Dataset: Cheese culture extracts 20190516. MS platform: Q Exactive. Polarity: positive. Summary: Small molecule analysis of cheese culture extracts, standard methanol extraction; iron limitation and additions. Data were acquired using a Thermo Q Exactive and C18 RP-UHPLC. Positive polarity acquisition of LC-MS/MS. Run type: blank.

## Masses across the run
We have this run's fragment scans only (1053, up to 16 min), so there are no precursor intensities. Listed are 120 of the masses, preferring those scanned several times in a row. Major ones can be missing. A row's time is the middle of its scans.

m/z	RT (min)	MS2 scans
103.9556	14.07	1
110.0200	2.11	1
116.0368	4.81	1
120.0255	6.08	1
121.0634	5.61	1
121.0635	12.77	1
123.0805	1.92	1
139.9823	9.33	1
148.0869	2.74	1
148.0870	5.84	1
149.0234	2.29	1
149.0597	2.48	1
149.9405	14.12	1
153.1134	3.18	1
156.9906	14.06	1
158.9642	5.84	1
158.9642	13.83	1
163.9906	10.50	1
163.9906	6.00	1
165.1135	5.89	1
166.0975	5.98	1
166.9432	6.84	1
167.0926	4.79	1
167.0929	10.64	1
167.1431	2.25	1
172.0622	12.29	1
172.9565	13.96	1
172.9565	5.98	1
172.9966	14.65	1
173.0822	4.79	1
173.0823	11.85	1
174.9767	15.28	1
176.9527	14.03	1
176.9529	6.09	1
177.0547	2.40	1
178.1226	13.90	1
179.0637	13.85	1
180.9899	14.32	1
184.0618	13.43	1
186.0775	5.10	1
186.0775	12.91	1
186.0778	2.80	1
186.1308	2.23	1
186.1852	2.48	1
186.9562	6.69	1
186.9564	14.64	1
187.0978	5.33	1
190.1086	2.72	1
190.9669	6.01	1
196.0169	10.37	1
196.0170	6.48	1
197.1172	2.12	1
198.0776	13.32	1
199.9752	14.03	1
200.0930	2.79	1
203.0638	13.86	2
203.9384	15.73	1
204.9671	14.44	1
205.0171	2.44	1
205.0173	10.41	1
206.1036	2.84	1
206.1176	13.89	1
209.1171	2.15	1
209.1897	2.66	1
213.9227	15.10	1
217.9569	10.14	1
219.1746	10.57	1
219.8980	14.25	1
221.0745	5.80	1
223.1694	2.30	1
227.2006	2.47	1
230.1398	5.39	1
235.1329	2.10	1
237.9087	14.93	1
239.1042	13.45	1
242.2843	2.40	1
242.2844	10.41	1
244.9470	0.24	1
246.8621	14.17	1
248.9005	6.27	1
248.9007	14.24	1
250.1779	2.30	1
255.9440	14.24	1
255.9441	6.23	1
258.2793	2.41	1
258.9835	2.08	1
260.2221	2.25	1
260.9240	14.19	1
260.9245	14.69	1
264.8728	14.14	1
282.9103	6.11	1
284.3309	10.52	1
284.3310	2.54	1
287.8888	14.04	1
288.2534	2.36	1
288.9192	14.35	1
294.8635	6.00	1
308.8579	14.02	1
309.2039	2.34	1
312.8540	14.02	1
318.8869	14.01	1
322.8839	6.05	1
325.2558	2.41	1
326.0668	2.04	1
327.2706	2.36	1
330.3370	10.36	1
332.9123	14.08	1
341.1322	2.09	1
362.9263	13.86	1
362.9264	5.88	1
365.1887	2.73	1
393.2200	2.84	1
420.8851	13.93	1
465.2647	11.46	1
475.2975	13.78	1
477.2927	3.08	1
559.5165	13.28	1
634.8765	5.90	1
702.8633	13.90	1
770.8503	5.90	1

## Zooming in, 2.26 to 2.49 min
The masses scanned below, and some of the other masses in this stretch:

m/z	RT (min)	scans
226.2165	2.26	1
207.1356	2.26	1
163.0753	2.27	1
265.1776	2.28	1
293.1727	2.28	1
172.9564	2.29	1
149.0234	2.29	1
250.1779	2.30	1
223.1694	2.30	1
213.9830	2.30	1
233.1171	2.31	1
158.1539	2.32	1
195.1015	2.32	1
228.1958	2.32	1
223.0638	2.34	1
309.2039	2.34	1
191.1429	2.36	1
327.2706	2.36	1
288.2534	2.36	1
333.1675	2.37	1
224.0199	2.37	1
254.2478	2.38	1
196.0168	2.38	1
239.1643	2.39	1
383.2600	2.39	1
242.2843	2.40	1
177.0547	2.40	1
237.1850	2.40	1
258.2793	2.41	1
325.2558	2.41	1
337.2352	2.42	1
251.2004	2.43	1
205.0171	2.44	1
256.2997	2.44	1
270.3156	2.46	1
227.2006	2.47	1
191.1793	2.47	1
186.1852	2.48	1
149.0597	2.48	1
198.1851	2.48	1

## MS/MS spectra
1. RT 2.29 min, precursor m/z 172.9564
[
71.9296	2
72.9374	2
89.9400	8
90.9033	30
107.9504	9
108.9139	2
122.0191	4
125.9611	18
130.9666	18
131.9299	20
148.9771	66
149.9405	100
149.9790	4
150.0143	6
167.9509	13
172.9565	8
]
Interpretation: Reads as inorganic or metal-containing ion.

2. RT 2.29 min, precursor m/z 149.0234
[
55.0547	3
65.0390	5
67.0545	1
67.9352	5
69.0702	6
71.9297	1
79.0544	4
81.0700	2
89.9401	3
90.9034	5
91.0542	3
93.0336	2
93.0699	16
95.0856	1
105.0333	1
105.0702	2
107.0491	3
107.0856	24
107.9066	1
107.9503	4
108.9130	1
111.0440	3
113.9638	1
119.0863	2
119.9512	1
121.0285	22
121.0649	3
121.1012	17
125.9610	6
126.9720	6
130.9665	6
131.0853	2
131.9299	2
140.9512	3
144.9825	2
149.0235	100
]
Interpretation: The ion is C8H5O3+. This scan alone may not settle the call.

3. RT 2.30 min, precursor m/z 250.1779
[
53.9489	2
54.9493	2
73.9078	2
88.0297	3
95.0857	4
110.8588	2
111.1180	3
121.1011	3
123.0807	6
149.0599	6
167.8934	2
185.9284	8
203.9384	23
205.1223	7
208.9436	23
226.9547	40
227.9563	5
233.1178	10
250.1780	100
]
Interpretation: The ion is C13H25NNaO2+. This ion alone may not settle the call.

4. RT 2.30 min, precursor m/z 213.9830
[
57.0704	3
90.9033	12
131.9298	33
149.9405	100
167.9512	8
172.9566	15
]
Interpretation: Reads as inorganic or metal-containing ion.

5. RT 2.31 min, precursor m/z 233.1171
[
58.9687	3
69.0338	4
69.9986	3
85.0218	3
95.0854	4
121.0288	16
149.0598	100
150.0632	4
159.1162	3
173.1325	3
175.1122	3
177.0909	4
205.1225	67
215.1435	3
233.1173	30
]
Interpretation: The ion is C14H17O3+. Likely class: Organooxygen compounds.
Peak assignments: 233.1173 = C14H17O3+ (precursor); 205.1225 = C13H17O2+ (loss of CO); 177.0909 = C11H13O2+ (loss of C3H4O); 149.0598 = C9H9O2+ (loss of C5H8O); 121.0288 = C7H5O2+ (loss of C7H12O); 95.0854 = C7H11+ (loss of C7H6O3); 69.0338 = C4H5O+ (loss of C10H12O2)

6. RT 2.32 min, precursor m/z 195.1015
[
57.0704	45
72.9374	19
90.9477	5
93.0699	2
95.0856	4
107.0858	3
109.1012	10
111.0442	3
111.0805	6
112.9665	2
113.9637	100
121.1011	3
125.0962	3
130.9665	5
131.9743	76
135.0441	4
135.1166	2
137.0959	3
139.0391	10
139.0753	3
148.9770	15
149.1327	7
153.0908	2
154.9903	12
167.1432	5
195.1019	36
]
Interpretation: C11H15O3+; most likely C11H14O3 as [M+H]+. No structure assigned. Some main peaks are unassigned, so the spectrum may be mixed.

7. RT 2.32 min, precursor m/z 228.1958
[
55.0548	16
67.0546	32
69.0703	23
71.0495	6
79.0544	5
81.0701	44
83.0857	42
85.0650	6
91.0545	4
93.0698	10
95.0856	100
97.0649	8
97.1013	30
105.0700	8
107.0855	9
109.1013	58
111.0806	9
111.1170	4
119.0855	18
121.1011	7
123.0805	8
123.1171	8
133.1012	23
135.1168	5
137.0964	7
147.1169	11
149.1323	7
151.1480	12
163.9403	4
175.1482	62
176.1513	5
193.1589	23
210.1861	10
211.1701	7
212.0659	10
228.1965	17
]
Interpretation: The ion is C13H26NO2+.
Peak assignments: 228.1965 = C13H26NO2+ (precursor); 211.1701 = C13H23O2+ (loss of NH3); 210.1861 = C13H24NO+ (loss of H2O); 193.1589 = C13H21O+ (loss of H2O + NH3); 175.1482 = C13H19+ (loss of 2 H2O + NH3); 151.1480 = C11H19+ (loss of C2H7NO2); 149.1323 = C11H17+; 147.1169 = C11H15+; 135.1168 = C10H15+; 133.1012 = C10H13+; 123.1171 = C9H15+ (loss of C4H11NO2); 123.0805 = C8H11O+; 121.1011 = C9H13+; 119.0855 = C9H11+; 111.1170 = C8H15+ (loss of C5H11NO2); 111.0806 = C7H11O+ (loss of C6H15NO); 109.1013 = C8H13+ (loss of C5H13NO2); 107.0855 = C8H11+; 105.0700 = C8H9+; 97.1013 = C7H13+ (loss of C6H13NO2); 97.0649 = C6H9O+ (loss of C7H17NO); 95.0856 = C7H11+ (loss of C6H15NO2); 93.0698 = C7H9+; 91.0545 = C7H7+; 85.0650 = C5H9O+ (loss of C8H17NO); 83.0857 = C6H11+ (loss of C7H15NO2); 81.0701 = C6H9+ (loss of C7H17NO2); 79.0544 = C6H7+; 71.0495 = C4H7O+ (loss of C9H19NO); 69.0703 = C5H9+ (loss of C8H17NO2); 67.0546 = C5H7+ (loss of C8H19NO2); 55.0548 = C4H7+ (loss of C9H19NO2)

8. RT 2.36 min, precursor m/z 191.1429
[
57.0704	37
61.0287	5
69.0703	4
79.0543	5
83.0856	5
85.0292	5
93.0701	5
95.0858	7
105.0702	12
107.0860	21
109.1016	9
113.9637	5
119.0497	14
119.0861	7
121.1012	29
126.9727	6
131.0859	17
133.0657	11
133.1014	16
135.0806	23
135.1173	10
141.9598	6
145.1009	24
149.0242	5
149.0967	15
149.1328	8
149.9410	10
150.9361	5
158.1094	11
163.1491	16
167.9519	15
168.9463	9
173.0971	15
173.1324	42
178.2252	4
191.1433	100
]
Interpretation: The ion is C13H19O+.
Peak assignments: 191.1433 = C13H19O+ (precursor); 173.1324 = C13H17+ (loss of H2O); 163.1491 = C12H19+ (loss of CO); 158.1094 = C12H14+•; 149.1328 = C11H17+ (loss of C2H2O); 149.0967 = C10H13O+ (loss of C3H6); 145.1009 = C11H13+ (loss of C2H6O); 135.1173 = C10H15+ (loss of C3H4O); 135.0806 = C9H11O+ (loss of C4H8); 133.1014 = C10H13+ (loss of C3H6O); 133.0657 = C9H9O+ (loss of C4H10); 131.0859 = C10H11+ (loss of C3H8O); 121.1012 = C9H13+ (loss of C4H6O); 119.0861 = C9H11+ (loss of C4H8O); 119.0497 = C8H7O+ (loss of C5H12); 109.1016 = C8H13+ (loss of C5H6O); 107.0860 = C8H11+ (loss of C5H8O); 105.0702 = C8H9+ (loss of C5H10O); 95.0858 = C7H11+ (loss of C6H8O); 93.0701 = C7H9+ (loss of C6H10O); 83.0856 = C6H11+ (loss of C7H8O); 79.0543 = C6H7+ (loss of C7H12O); 69.0703 = C5H9+ (loss of C8H10O); 57.0704 = C4H9+ (loss of C9H10O)

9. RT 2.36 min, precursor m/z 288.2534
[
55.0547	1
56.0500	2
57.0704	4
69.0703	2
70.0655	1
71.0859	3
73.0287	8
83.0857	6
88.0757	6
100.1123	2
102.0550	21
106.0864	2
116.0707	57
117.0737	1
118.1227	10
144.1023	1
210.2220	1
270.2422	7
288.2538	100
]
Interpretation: C16H34NO3+; most likely C16H33NO3 as [M+H]+. No structure assigned.
Peak assignments: 288.2538 = C16H34NO3+ (precursor); 270.2422 = C16H32NO2+ (loss of H2O); 118.1227 = C6H16NO+ (loss of C10H18O2); 116.0707 = C5H10NO2+ (loss of C11H24O); 106.0864 = C4H12NO2+ (loss of C12H22O); 102.0550 = C4H8NO2+ (loss of C12H26O); 88.0757 = C4H10NO+; 83.0857 = C6H11+; 73.0287 = C3H5O2+; 71.0859 = C5H11+; 57.0704 = C4H9+

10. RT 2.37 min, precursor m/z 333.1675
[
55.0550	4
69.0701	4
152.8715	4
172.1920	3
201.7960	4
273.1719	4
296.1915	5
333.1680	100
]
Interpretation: Ion formula probably C17H26NaO5+. This ion alone may not settle the call.

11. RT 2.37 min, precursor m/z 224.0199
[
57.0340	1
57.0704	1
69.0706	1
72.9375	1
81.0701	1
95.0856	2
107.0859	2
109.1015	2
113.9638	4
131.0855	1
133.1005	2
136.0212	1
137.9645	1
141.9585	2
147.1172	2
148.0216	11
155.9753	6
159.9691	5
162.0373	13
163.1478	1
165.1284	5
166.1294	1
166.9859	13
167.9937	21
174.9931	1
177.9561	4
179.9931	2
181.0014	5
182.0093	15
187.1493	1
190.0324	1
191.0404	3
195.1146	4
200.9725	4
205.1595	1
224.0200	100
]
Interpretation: Likely 1-(1,3-benzothiazol-2-ylsulfanyl)propan-2-one, CC(=O)CSc1nc2ccccc2s1 (C10H9NOS2, [M+H]+). Likely class: Benzothiazoles.
Peak assignments: 224.0200 = C10H10NOS2+ (precursor); 191.0404 = C10H9NOS+•; 190.0324 = C10H8NOS+ (loss of H2S); 182.0093 = C8H8NS2+ (loss of C2H2O); 181.0014 = C8H7NS2+•; 179.9931 = C8H6NS2+ (loss of C2H4O); 167.9937 = C7H6NS2+ from *Sc1nc2ccccc2s1; 166.9859 = C7H5NS2+•; 162.0373 = C9H8NS+ (loss of CH2OS); 148.0216 = C8H6NS+ (loss of C2H4OS); 136.0212 = C7H6NS+ from *c1nc2ccccc2s1; 57.0340 = C3H5O+ (loss of C7H5NS2)
Candidates for C10H9NOS2 [M+H]+, with the chance of each: 1-(1,3-benzothiazol-2-ylsulfanyl)propan-2-one, CC(=O)CSc1nc2ccccc2s1: 72%; not listed: 28%

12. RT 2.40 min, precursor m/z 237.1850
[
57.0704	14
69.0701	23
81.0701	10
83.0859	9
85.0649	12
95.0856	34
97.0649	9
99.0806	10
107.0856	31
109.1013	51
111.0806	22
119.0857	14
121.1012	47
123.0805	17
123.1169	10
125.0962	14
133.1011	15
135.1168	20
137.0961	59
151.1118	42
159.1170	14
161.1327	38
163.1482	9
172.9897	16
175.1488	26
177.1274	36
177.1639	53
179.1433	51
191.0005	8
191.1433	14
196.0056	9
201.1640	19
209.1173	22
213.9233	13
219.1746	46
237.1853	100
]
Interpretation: The ion is C15H25O2+. Likely class: Prenol lipids.
Peak assignments: 237.1853 = C15H25O2+ (precursor); 219.1746 = C15H23O+ (loss of H2O); 201.1640 = C15H21+ (loss of 2 H2O); 191.1433 = C13H19O+ (loss of C2H6O); 179.1433 = C12H19O+ (loss of C3H6O); 177.1639 = C13H21+ (loss of C2H4O2); 177.1274 = C12H17O+ (loss of C3H8O); 175.1488 = C13H19+ (loss of C2H6O2); 163.1482 = C12H19+ (loss of C3H6O2); 161.1327 = C12H17+ (loss of C3H8O2); 159.1170 = C12H15+; 151.1118 = C10H15O+ (loss of C5H10O); 137.0961 = C9H13O+ (loss of C6H12O); 135.1168 = C10H15+ (loss of C5H10O2); 133.1011 = C10H13+ (loss of C5H12O2); 125.0962 = C8H13O+ (loss of C7H12O); 123.1169 = C9H15+ (loss of C6H10O2); 123.0805 = C8H11O+ (loss of C7H14O); 121.1012 = C9H13+ (loss of C6H12O2); 119.0857 = C9H11+ (loss of C6H14O2); 111.0806 = C7H11O+ (loss of C8H14O); 109.1013 = C8H13+ (loss of C7H12O2); 107.0856 = C8H11+ (loss of C7H14O2); 99.0806 = C6H11O+ (loss of C9H14O); 97.0649 = C6H9O+ (loss of C9H16O); 95.0856 = C7H11+ (loss of C8H14O2); 85.0649 = C5H9O+ (loss of C10H16O); 83.0859 = C6H11+ (loss of C9H14O2); 81.0701 = C6H9+ (loss of C9H16O2); 69.0701 = C5H9+ (loss of C10H16O2); 57.0704 = C4H9+ (loss of C11H16O2)

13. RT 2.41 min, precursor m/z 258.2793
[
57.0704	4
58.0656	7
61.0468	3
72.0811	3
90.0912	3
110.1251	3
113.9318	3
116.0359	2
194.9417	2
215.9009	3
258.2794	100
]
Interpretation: The ion is C16H36NO+.
Peak assignments: 258.2794 = C16H36NO+ (precursor); 90.0912 = C4H12NO+ (loss of C12H24); 72.0811 = C4H10N+ (loss of C12H26O); 58.0656 = C3H8N+; 57.0704 = C4H9+

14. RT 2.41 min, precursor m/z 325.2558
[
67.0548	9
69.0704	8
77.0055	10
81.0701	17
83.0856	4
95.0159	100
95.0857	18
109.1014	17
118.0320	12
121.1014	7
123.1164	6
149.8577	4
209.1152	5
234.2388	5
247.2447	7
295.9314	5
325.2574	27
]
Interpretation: Fragments with one fitting formula: 123.1164 C9H15+, 121.1014 C9H13+, 109.1014 C8H13+, 95.0857 C7H11+, 81.0701 C6H9+, 69.0704 C5H9+, 67.0548 C5H7+.

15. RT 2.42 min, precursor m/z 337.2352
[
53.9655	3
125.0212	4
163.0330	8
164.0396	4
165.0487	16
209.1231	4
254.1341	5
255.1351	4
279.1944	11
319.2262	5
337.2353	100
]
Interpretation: Ion formula probably C18H34NaO4+. This ion alone may not settle the call.

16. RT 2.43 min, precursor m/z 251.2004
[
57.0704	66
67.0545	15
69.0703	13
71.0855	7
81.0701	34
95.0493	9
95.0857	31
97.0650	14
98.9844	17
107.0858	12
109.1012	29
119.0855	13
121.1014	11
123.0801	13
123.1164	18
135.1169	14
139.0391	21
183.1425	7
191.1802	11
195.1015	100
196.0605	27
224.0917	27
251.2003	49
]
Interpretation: The ion is C16H27O2+.
Peak assignments: 251.2003 = C16H27O2+ (precursor); 191.1802 = C14H23+ (loss of C2H4O2); 135.1169 = C10H15+ (loss of C6H12O2); 123.1164 = C9H15+ (loss of C7H12O2); 123.0801 = C8H11O+ (loss of C8H16O); 121.1014 = C9H13+ (loss of C7H14O2); 119.0855 = C9H11+ (loss of C7H16O2); 109.1012 = C8H13+ (loss of C8H14O2); 107.0858 = C8H11+ (loss of C8H16O2); 97.0650 = C6H9O+ (loss of C10H18O); 95.0857 = C7H11+ (loss of C9H16O2); 95.0493 = C6H7O+ (loss of C10H20O); 81.0701 = C6H9+ (loss of C10H18O2); 71.0855 = C5H11+ (loss of C11H16O2); 69.0703 = C5H9+ (loss of C11H18O2); 67.0545 = C5H7+ (loss of C11H20O2); 57.0704 = C4H9+ (loss of C12H18O2)

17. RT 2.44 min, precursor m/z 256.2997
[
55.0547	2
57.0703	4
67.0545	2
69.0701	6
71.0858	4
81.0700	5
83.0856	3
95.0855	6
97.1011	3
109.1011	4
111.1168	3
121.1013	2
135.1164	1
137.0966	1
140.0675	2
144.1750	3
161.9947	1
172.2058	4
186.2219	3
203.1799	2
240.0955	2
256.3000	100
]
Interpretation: The ion is C17H38N+.
Peak assignments: 256.3000 = C17H38N+ (precursor); 186.2219 = C12H28N+ (loss of C5H10); 172.2058 = C11H26N+ (loss of C6H12); 111.1168 = C8H15+; 97.1011 = C7H13+; 83.0856 = C6H11+; 71.0858 = C5H11+ (loss of C12H27N); 69.0701 = C5H9+; 57.0703 = C4H9+ (loss of C13H29N); 55.0547 = C4H7+

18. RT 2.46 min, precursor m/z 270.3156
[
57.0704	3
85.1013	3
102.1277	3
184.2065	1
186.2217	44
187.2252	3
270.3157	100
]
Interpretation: The ion is C18H40N+. Likely class: Organonitrogen compounds.
Peak assignments: 270.3157 = C18H40N+ (precursor); 186.2217 = C12H28N+ (loss of C6H12); 102.1277 = C6H16N+ (loss of C12H24); 85.1013 = C6H13+ (loss of C12H27N); 57.0704 = C4H9+

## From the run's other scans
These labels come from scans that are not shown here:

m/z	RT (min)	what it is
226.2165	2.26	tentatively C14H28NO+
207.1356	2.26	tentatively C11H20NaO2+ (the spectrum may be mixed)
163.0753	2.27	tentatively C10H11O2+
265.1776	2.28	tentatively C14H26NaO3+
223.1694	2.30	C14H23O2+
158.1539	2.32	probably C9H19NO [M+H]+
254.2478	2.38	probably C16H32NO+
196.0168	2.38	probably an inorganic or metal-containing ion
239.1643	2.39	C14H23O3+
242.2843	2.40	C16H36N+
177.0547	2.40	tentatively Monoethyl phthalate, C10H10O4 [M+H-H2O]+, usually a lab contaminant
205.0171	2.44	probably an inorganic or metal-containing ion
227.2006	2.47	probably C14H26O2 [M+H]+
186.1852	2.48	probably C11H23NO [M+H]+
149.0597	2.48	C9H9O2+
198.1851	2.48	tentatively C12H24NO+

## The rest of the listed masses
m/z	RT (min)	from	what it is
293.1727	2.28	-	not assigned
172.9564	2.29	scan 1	probably an inorganic or metal-containing ion
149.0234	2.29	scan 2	probably C8H5O3+
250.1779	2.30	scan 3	probably C13H25NNaO2+
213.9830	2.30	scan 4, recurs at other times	probably an inorganic or metal-containing ion (perhaps background, or a peak's tail)
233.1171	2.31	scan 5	C14H17O3+
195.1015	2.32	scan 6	probably C11H14O3 [M+H]+ (the spectrum may be mixed)
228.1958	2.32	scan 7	C13H26NO2+
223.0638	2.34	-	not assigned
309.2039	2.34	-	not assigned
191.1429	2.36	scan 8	C13H19O+
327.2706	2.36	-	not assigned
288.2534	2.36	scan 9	probably C16H33NO3 [M+H]+
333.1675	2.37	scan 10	tentatively C17H26NaO5+
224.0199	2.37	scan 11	likely 1-(1,3-benzothiazol-2-ylsulfanyl)propan-2-one, C10H9NOS2 [M+H]+, usually a lab contaminant
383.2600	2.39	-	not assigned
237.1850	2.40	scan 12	C15H25O2+
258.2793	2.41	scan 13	C16H36NO+
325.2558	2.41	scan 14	not assigned
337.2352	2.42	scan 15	tentatively C18H34NaO4+
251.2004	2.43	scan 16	C16H27O2+
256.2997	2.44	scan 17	C17H38N+
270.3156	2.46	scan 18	C18H40N+
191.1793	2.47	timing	probably [M+H-2H2O]+ of the molecule that gives 227.2006 (C14H26O2)

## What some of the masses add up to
- At 2.47 min, 2 masses probably come from one molecule, C14H26O2: 227.2006 [M+H]+ and 191.1793 [M+H-2H2O]+.